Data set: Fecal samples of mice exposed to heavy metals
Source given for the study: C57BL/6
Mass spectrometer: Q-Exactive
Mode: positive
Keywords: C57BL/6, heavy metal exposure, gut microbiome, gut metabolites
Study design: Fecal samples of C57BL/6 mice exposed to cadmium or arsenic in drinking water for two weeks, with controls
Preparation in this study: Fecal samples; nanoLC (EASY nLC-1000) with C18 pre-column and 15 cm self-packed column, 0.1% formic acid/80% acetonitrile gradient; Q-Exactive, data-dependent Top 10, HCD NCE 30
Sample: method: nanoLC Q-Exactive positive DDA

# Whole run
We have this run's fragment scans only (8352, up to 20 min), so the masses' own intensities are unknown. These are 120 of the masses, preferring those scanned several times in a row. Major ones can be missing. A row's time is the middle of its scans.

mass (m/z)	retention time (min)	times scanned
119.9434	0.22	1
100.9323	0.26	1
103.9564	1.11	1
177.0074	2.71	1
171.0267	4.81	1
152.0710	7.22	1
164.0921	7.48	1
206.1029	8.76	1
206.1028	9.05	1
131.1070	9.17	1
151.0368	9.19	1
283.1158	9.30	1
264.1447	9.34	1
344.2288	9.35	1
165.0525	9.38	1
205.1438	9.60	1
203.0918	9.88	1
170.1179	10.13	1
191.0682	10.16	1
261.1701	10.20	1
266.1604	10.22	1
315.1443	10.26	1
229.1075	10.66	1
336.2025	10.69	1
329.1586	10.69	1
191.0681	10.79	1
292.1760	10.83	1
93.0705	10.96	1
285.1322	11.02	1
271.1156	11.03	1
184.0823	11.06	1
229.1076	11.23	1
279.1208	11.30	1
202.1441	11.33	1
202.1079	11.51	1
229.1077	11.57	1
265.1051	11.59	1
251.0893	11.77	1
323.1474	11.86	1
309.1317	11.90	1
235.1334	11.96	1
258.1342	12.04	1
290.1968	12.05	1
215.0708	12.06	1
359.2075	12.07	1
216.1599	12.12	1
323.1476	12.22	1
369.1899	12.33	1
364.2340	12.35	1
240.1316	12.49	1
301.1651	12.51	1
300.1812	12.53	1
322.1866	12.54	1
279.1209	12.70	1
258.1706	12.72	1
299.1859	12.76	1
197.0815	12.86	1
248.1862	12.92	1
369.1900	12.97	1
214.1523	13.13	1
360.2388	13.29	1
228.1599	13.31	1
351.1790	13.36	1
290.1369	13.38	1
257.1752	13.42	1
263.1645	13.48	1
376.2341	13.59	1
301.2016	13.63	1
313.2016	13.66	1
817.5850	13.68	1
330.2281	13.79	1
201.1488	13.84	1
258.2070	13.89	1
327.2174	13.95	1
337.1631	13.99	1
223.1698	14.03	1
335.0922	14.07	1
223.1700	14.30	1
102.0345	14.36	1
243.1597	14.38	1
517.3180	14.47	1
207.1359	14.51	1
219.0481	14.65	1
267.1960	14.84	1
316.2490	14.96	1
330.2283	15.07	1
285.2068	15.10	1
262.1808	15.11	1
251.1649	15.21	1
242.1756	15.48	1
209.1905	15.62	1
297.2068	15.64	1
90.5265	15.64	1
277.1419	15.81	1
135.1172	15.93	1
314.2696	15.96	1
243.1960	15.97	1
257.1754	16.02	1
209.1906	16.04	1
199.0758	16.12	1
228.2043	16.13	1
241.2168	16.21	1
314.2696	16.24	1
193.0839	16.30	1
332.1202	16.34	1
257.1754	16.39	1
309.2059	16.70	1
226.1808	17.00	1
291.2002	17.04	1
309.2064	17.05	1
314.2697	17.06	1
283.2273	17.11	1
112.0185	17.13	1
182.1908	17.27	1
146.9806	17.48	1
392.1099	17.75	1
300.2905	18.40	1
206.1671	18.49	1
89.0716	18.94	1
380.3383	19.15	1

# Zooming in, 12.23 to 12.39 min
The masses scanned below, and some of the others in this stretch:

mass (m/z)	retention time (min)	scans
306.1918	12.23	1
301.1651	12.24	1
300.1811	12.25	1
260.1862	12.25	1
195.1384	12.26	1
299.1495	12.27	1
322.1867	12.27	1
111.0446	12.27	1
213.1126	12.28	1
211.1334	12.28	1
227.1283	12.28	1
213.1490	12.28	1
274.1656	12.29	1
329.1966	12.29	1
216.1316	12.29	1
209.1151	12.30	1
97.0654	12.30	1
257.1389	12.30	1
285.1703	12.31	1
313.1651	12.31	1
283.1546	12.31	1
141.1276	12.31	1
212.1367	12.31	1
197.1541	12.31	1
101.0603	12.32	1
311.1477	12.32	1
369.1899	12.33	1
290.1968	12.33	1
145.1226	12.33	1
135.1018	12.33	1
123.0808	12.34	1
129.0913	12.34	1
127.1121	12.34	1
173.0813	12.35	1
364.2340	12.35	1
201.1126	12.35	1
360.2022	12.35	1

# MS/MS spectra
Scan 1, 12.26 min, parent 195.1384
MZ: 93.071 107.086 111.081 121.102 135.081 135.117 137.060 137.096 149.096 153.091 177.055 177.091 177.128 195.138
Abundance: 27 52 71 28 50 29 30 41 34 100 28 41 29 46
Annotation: Composition C12H19O2+; not identified further.
Peak formulas, by exact mass: 93.071 C7H9+; 107.086 C8H11+; 111.081 C7H11O+; 121.102 C9H13+; 135.081 C9H11O+; 135.117 C10H15+; 137.060 C8H9O2+; 137.096 C9H13O+; 149.096 C10H13O+; 153.091 C9H13O2+; 177.128 C12H17O+; 195.138 precursor

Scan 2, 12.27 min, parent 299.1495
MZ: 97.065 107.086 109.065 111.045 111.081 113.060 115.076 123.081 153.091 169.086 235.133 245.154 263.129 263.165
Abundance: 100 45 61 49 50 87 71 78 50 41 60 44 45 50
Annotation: C15H23O6+; most likely C15H22O6 as [M+H]+. No structure assigned.
Peak formulas, by exact mass: 97.065 C6H9O+; 107.086 C8H11+; 109.065 C7H9O+; 111.045 C6H7O2+; 111.081 C7H11O+; 113.060 C6H9O2+; 115.076 C6H11O2+; 153.091 C9H13O2+; 169.086 C9H13O3+; 235.133 C14H19O3+; 263.129 C15H19O4+

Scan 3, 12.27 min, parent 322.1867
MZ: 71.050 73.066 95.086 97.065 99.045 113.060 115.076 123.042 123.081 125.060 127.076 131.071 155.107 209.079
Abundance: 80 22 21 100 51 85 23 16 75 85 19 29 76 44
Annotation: C14H28NO7+; most likely C14H24O7 as [M+NH4]+. No structure assigned.
Peak formulas, by exact mass: 71.050 C4H7O+; 73.066 C4H9O+; 95.086 C7H11+; 97.065 C6H9O+; 99.045 C5H7O2+; 113.060 C6H9O2+; 115.076 C6H11O2+; 125.060 C7H9O2+; 127.076 C7H11O2+; 131.071 C6H11O3+; 155.107 C9H15O2+

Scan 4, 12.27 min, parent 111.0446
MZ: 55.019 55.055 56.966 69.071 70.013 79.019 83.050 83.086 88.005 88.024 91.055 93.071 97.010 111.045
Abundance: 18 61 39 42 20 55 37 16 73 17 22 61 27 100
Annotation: C6H7O2+; most likely C6H6O2 as [M+H]+. No structure assigned.

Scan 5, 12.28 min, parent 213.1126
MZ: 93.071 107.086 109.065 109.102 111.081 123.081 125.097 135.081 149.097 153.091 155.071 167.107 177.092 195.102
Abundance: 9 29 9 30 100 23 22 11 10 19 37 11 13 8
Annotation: C11H17O4+; most likely C11H16O4 as [M+H]+. No structure assigned.
Peak formulas, by exact mass: 93.071 C7H9+; 107.086 C8H11+; 109.065 C7H9O+; 109.102 C8H13+; 111.081 C7H11O+; 125.097 C8H13O+; 135.081 C9H11O+; 149.097 C10H13O+; 153.091 C9H13O2+; 155.071 C8H11O3+; 167.107 C10H15O2+; 177.092 C11H13O2+; 195.102 C11H15O3+

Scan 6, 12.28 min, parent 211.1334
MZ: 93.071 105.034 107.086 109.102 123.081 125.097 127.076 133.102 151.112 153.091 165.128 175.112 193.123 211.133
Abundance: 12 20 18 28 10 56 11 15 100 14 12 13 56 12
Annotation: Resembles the [M+H-H2O]+ spectrum of 2-(6-hydroxy-6-methyloctyl)-2H-furan-5-one (CCC(C)(O)CCCCCC1C=CC(=O)O1, m/z 209.1536); the precursor differs by +O -CH2. That gives C12H19O3+. The scaffold is a hypothesis.
Peak formulas, by exact mass: 93.071 C7H9+; 107.086 C8H11+; 109.102 C8H13+; 125.097 C8H13O+; 127.076 C7H11O2+; 133.102 C10H13+; 151.112 C10H15O+; 153.091 C9H13O2+; 165.128 C11H17O+; 175.112 C12H15O+; 193.123 C12H17O2+; 211.133 precursor

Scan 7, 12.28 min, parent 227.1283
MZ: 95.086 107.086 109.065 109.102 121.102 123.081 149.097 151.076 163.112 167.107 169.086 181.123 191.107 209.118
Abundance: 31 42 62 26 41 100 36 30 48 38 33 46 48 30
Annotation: C12H19O4+; most likely C12H18O4 as [M+H]+. No structure assigned.
Peak formulas, by exact mass: 95.086 C7H11+; 107.086 C8H11+; 109.065 C7H9O+; 109.102 C8H13+; 121.102 C9H13+; 149.097 C10H13O+; 151.076 C9H11O2+; 163.112 C11H15O+; 167.107 C10H15O2+; 169.086 C9H13O3+; 181.123 C11H17O2+; 191.107 C12H15O2+; 209.118 C12H17O3+

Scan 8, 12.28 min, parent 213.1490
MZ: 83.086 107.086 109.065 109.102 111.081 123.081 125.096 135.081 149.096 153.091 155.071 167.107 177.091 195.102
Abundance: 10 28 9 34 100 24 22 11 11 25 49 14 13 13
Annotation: Composition C12H21O3+; not identified further.
Peak formulas, by exact mass: 83.086 C6H11+; 107.086 C8H11+; 109.065 C7H9O+; 109.102 C8H13+; 111.081 C7H11O+; 125.096 C8H13O+; 135.081 C9H11O+; 149.096 C10H13O+; 153.091 C9H13O2+; 155.071 C8H11O3+; 167.107 C10H15O2+

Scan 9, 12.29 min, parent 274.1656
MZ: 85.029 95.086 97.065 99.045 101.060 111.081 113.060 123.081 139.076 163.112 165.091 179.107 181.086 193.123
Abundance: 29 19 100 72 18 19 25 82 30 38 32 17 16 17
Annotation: Composition C13H24NO5+; not identified further.
Peak formulas, by exact mass: 85.029 C4H5O2+; 95.086 C7H11+; 97.065 C6H9O+; 99.045 C5H7O2+; 101.060 C5H9O2+; 111.081 C7H11O+; 113.060 C6H9O2+; 139.076 C8H11O2+; 163.112 C11H15O+; 165.091 C10H13O2+; 179.107 C11H15O2+; 181.086 C10H13O3+; 193.123 C12H17O2+

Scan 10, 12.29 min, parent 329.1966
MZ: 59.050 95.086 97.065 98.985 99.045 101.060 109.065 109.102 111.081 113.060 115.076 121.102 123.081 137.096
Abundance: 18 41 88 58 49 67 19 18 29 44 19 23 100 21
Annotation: Best ion formula, uncertain: C17H29O6+. This ion alone may not settle the call.
Peak formulas, by exact mass: 59.050 C3H7O+; 95.086 C7H11+; 97.065 C6H9O+; 99.045 C5H7O2+; 101.060 C5H9O2+; 109.065 C7H9O+; 109.102 C8H13+; 111.081 C7H11O+; 113.060 C6H9O2+; 115.076 C6H11O2+; 121.102 C9H13+; 137.096 C9H13O+

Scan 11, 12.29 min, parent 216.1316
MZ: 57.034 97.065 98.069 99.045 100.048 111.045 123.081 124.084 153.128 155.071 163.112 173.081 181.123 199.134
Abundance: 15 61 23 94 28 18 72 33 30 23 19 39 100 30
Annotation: C11H19O4+; most likely C11H18O4 as [M+H]+. No structure assigned. What was isolated is the M+1 isotope of that ion.

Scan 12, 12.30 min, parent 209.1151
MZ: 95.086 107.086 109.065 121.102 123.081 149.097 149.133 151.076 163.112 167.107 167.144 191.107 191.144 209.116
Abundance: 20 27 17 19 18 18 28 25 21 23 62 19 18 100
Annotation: Best ion formula, uncertain: C10H18NaO3+. The call may need more than this one scan.
Peak formulas, by exact mass: 95.086 C7H11+; 107.086 C8H11+; 109.065 C7H9O+; 121.102 C9H13+; 149.097 C10H13O+; 167.107 C10H15O2+; 209.116 precursor

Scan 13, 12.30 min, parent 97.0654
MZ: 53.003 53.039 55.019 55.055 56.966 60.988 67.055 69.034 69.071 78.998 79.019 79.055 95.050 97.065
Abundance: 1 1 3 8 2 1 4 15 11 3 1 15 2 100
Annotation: Composition C6H9O+; not identified further.
Peak formulas, by exact mass: 53.003 C3HO+; 55.019 C3H3O+; 55.055 C4H7+; 67.055 C5H7+; 69.034 C4H5O+; 69.071 C5H9+; 79.055 C6H7+; 97.065 precursor

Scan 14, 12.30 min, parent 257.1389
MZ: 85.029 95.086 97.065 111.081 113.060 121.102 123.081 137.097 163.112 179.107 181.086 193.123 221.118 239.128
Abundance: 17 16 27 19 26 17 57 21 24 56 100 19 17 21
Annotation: C13H21O5+; most likely C13H20O5 as [M+H]+. No structure assigned.
Peak formulas, by exact mass: 85.029 C4H5O2+; 95.086 C7H11+; 97.065 C6H9O+; 111.081 C7H11O+; 113.060 C6H9O2+; 121.102 C9H13+; 137.097 C9H13O+; 163.112 C11H15O+; 179.107 C11H15O2+; 181.086 C10H13O3+; 193.123 C12H17O2+; 221.118 C13H17O3+

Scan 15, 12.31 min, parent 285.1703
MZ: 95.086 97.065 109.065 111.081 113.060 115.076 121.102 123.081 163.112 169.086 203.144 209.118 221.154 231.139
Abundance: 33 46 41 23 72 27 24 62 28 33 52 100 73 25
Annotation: Composition C15H25O5+; not identified further.
Peak formulas, by exact mass: 95.086 C7H11+; 97.065 C6H9O+; 109.065 C7H9O+; 111.081 C7H11O+; 113.060 C6H9O2+; 115.076 C6H11O2+; 121.102 C9H13+; 163.112 C11H15O+; 169.086 C9H13O3+; 203.144 C14H19O+; 209.118 C12H17O3+; 221.154 C14H21O2+; 231.139 C15H19O2+

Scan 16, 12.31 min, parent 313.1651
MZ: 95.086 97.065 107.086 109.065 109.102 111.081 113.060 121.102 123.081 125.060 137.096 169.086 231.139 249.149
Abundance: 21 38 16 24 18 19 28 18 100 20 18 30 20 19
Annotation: Composition C16H25O6+; not identified further. This ion alone may not settle the call.
Peak formulas, by exact mass: 95.086 C7H11+; 97.065 C6H9O+; 107.086 C8H11+; 109.065 C7H9O+; 109.102 C8H13+; 111.081 C7H11O+; 113.060 C6H9O2+; 121.102 C9H13+; 125.060 C7H9O2+; 137.096 C9H13O+; 169.086 C9H13O3+; 231.139 C15H19O2+; 249.149 C15H21O3+

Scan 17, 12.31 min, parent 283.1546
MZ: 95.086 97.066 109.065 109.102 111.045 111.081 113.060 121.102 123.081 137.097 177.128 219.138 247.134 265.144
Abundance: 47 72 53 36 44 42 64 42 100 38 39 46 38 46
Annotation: Composition C15H23O5+; not identified further.
Peak formulas, by exact mass: 95.086 C7H11+; 97.066 C6H9O+; 109.065 C7H9O+; 109.102 C8H13+; 111.045 C6H7O2+; 111.081 C7H11O+; 113.060 C6H9O2+; 121.102 C9H13+; 137.097 C9H13O+; 177.128 C12H17O+; 219.138 C14H19O2+; 247.134 C15H19O3+; 265.144 C15H21O4+

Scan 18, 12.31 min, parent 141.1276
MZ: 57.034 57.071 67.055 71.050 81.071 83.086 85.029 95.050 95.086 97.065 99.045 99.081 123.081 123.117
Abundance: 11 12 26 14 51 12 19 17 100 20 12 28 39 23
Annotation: C9H17O+; most likely C9H16O as [M+H]+. No structure assigned.
Peak formulas, by exact mass: 57.034 C3H5O+; 57.071 C4H9+; 67.055 C5H7+; 71.050 C4H7O+; 81.071 C6H9+; 83.086 C6H11+; 95.086 C7H11+; 97.065 C6H9O+; 99.081 C6H11O+; 123.117 C9H15+

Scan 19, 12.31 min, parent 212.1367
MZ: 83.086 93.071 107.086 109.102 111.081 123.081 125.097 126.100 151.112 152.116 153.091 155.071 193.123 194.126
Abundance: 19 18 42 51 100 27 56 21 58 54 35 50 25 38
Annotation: C12H19O3+; most likely C12H18O3 as [M+H]+. No structure assigned. What was isolated is the M+1 isotope of that ion.

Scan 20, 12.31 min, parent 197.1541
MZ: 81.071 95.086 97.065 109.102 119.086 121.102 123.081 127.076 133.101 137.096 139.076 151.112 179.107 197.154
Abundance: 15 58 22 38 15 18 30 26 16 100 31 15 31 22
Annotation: Composition C12H21O2+; not identified further.
Peak formulas, by exact mass: 81.071 C6H9+; 95.086 C7H11+; 97.065 C6H9O+; 109.102 C8H13+; 119.086 C9H11+; 121.102 C9H13+; 127.076 C7H11O2+; 133.101 C10H13+; 137.096 C9H13O+; 139.076 C8H11O2+; 151.112 C10H15O+; 197.154 precursor

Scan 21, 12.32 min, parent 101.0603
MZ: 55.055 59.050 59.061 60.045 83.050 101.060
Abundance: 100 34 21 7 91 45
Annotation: Composition C5H9O2+; not identified further. Class: Lactones.
Peak formulas, by exact mass: 55.055 C4H7+; 59.050 C3H7O+; 83.050 C5H7O+; 101.060 precursor

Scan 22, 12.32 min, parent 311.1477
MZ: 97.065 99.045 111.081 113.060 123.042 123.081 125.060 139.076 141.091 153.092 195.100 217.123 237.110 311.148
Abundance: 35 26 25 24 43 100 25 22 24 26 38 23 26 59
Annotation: Best ion formula, uncertain: C14H24NaO6+.
Peak formulas, by exact mass: 97.065 C6H9O+; 99.045 C5H7O2+; 111.081 C7H11O+; 113.060 C6H9O2+; 123.042 C5H8NaO2+; 125.060 C7H9O2+; 139.076 C8H11O2+; 141.091 C8H13O2+; 153.092 C9H13O2+; 195.100 C9H16NaO3+; 217.123 C14H17O2+; 237.110 C11H18NaO4+; 311.148 precursor

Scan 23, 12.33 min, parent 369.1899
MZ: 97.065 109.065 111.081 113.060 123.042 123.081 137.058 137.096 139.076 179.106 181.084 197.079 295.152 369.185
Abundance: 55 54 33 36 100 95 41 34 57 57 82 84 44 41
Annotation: C17H30NaO7+; most likely C17H30O7 as [M+Na]+. No structure assigned.
Peak formulas, by exact mass: 97.065 C6H9O+; 109.065 C7H9O+; 111.081 C7H11O+; 113.060 C6H9O2+; 123.042 C5H8NaO2+; 137.058 C6H10NaO2+; 137.096 C9H13O+; 139.076 C8H11O2+; 179.106 C9H16NaO2+; 181.084 C8H14NaO3+; 197.079 C8H14NaO4+; 295.152 C14H24NaO5+

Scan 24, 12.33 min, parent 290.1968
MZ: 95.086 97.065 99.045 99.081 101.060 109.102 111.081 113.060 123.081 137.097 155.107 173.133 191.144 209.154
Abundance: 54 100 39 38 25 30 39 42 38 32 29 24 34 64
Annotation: C14H28NO5+; most likely C14H24O5 as [M+NH4]+. No structure assigned.
Peak formulas, by exact mass: 95.086 C7H11+; 97.065 C6H9O+; 99.045 C5H7O2+; 99.081 C6H11O+; 101.060 C5H9O2+; 109.102 C8H13+; 111.081 C7H11O+; 113.060 C6H9O2+; 137.097 C9H13O+; 155.107 C9H15O2+; 173.133 C13H17+; 191.144 C13H19O+; 209.154 C13H21O2+

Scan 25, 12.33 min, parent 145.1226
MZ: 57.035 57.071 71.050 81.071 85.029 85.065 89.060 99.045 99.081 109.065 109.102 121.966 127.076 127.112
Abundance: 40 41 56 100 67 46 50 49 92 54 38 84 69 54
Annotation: C8H17O2+; most likely C8H16O2 as [M+H]+. No structure assigned.
Ranked candidates for C8H16O2 [M+H]+: 5-Hydroxy-4-octanone, CCCC(=O)C(O)CCC, p=0.06; oct-5-ene-1,4-diol, CCC=CC(O)CCCO, p=0.06; 6-methylhept-6-ene-1,5-diol, C=C(C)C(O)CCCCO, p=0.05; 6-methylhept-3-ene-2,5-diol, CC(O)C=CC(O)C(C)C, p=0.04; other, p=0.79
Peak formulas, by exact mass: 57.035 C3H5O+; 57.071 C4H9+; 71.050 C4H7O+; 81.071 C6H9+; 85.065 C5H9O+; 99.081 C6H11O+; 109.102 C8H13+; 127.112 C8H15O+

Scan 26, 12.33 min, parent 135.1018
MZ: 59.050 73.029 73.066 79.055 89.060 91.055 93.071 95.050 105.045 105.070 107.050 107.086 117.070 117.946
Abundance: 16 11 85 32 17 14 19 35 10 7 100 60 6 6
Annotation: Composition C6H15O3+; not identified further.

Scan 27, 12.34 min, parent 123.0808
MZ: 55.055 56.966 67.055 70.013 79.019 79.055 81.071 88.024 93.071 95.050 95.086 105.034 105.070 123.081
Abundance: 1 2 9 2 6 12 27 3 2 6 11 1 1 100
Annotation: Composition C8H11O+; not identified further.
Peak formulas, by exact mass: 55.055 C4H7+; 67.055 C5H7+; 79.019 C5H3O+; 79.055 C6H7+; 81.071 C6H9+; 93.071 C7H9+; 95.050 C6H7O+; 95.086 C7H11+; 105.070 C8H9+

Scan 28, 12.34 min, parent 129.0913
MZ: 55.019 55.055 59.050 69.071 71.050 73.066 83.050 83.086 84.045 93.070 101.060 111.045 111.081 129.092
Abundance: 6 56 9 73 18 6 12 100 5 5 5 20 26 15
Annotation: C7H13O2+; most likely C7H12O2 as [M+H]+. No structure assigned.
Peak formulas, by exact mass: 55.019 C3H3O+; 55.055 C4H7+; 59.050 C3H7O+; 69.071 C5H9+; 71.050 C4H7O+; 73.066 C4H9O+; 83.050 C5H7O+; 83.086 C6H11+; 93.070 C7H9+; 101.060 C5H9O2+; 111.081 C7H11O+; 129.092 precursor

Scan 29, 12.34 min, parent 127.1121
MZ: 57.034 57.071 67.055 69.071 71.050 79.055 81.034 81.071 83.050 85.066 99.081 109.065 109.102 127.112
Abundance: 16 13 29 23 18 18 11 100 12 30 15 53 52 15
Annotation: C8H15O+; most likely C8H14O as [M+H]+. No structure assigned.
Peak formulas, by exact mass: 57.034 C3H5O+; 57.071 C4H9+; 67.055 C5H7+; 69.071 C5H9+; 71.050 C4H7O+; 79.055 C6H7+; 81.071 C6H9+; 83.050 C5H7O+; 85.066 C5H9O+; 99.081 C6H11O+; 109.102 C8H13+; 127.112 precursor

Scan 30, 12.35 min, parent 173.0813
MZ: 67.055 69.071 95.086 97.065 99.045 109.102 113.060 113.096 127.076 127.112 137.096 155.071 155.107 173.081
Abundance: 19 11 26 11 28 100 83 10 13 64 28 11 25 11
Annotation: Composition C8H13O4+; not identified further.

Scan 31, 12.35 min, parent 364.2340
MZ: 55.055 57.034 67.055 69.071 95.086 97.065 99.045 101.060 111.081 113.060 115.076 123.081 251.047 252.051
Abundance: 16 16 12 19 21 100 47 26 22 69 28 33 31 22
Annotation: Appears at about the same time as scan 23, and the two masses fit one molecule, C17H30O7, as [M+Na]+ there and [M+NH4]+ here. So this ion is probably C17H34NO7+.
Peak formulas, by exact mass: 55.055 C4H7+; 57.034 C3H5O+; 67.055 C5H7+; 69.071 C5H9+; 95.086 C7H11+; 97.065 C6H9O+; 99.045 C5H7O2+; 101.060 C5H9O2+; 111.081 C7H11O+; 113.060 C6H9O2+; 115.076 C6H11O2+

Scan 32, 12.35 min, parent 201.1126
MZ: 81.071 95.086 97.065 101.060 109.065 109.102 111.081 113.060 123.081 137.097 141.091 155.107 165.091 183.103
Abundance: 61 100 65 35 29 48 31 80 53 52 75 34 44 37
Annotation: Composition C10H17O4+; not identified further.
Peak formulas, by exact mass: 81.071 C6H9+; 95.086 C7H11+; 97.065 C6H9O+; 101.060 C5H9O2+; 109.065 C7H9O+; 109.102 C8H13+; 111.081 C7H11O+; 113.060 C6H9O2+; 137.097 C9H13O+; 141.091 C8H13O2+; 155.107 C9H15O2+; 165.091 C10H13O2+; 183.103 C10H15O3+

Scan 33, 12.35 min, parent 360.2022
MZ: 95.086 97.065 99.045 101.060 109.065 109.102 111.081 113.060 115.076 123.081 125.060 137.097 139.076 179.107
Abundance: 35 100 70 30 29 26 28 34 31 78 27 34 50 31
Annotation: C17H30NO7+; most likely C17H26O7 as [M+NH4]+. No structure assigned.
Peak formulas, by exact mass: 95.086 C7H11+; 97.065 C6H9O+; 99.045 C5H7O2+; 101.060 C5H9O2+; 109.065 C7H9O+; 109.102 C8H13+; 111.081 C7H11O+; 113.060 C6H9O2+; 115.076 C6H11O2+; 125.060 C7H9O2+; 137.097 C9H13O+; 139.076 C8H11O2+; 179.107 C11H15O2+

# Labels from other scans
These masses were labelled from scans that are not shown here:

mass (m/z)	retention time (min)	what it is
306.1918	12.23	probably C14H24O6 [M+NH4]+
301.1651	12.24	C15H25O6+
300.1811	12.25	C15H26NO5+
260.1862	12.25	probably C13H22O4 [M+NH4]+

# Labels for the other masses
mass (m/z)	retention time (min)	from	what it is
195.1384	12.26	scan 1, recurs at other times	C12H19O2+ (perhaps background, or a peak's tail)
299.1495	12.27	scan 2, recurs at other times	probably C15H22O6 [M+H]+ (perhaps background, or a peak's tail)
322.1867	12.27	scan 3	probably C14H24O7 [M+NH4]+
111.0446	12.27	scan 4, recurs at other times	probably C6H6O2 [M+H]+ (perhaps background, or a peak's tail)
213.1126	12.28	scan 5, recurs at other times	probably C11H16O4 [M+H]+ (perhaps background, or a peak's tail)
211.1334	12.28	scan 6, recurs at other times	C12H19O3+ (perhaps background, or a peak's tail)
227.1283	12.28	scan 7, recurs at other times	probably C12H18O4 [M+H]+ (perhaps background, or a peak's tail)
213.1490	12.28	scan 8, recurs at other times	C12H21O3+ (perhaps background, or a peak's tail)
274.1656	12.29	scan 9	C13H24NO5+
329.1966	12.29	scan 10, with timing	probably [M+H-H2O]+ of the molecule that gives 364.2340 (C17H30O7)
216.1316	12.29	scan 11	perhaps an isotope peak of C11H19O4+
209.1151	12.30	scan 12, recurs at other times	tentatively C10H18NaO3+ (perhaps background, or a peak's tail)
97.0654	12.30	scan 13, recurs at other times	C6H9O+ (perhaps background, or a peak's tail)
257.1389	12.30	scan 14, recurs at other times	probably C13H20O5 [M+H]+ (perhaps background, or a peak's tail)
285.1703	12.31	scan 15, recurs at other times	C15H25O5+ (perhaps background, or a peak's tail)
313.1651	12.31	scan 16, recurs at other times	probably C16H25O6+ (perhaps background, or a peak's tail)
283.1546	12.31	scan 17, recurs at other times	C15H23O5+ (perhaps background, or a peak's tail)
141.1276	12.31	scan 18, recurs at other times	probably C9H16O [M+H]+ (perhaps background, or a peak's tail)
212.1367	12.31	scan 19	perhaps an isotope peak of C12H19O3+
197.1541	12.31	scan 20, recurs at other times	C12H21O2+ (perhaps background, or a peak's tail)
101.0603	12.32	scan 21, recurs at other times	C5H9O2+ (perhaps background, or a peak's tail)
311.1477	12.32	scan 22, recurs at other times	tentatively C14H24NaO6+ (perhaps background, or a peak's tail)
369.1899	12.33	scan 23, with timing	probably [M+Na]+ of the molecule that gives 364.2340 (C17H30O7)
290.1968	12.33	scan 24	probably C14H24O5 [M+NH4]+
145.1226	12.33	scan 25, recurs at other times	probably C8H16O2 [M+H]+ (perhaps background, or a peak's tail)
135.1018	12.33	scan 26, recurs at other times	probably C6H15O3+ (perhaps background, or a peak's tail)
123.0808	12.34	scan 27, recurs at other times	C8H11O+ (perhaps background, or a peak's tail)
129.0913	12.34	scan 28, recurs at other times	probably C7H12O2 [M+H]+ (perhaps background, or a peak's tail)
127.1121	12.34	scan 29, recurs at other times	probably C8H14O [M+H]+ (perhaps background, or a peak's tail)
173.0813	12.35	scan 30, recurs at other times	probably C8H13O4+ (perhaps background, or a peak's tail)
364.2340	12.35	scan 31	probably C17H30O7 [M+NH4]+
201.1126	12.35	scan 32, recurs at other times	C10H17O4+ (perhaps background, or a peak's tail)
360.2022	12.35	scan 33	probably C17H26O7 [M+NH4]+

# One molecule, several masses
- At 12.35 min, 3 masses probably come from one molecule, C17H30O7: 364.2340 [M+NH4]+, 369.1899 [M+Na]+ and 329.1966 [M+H-H2O]+.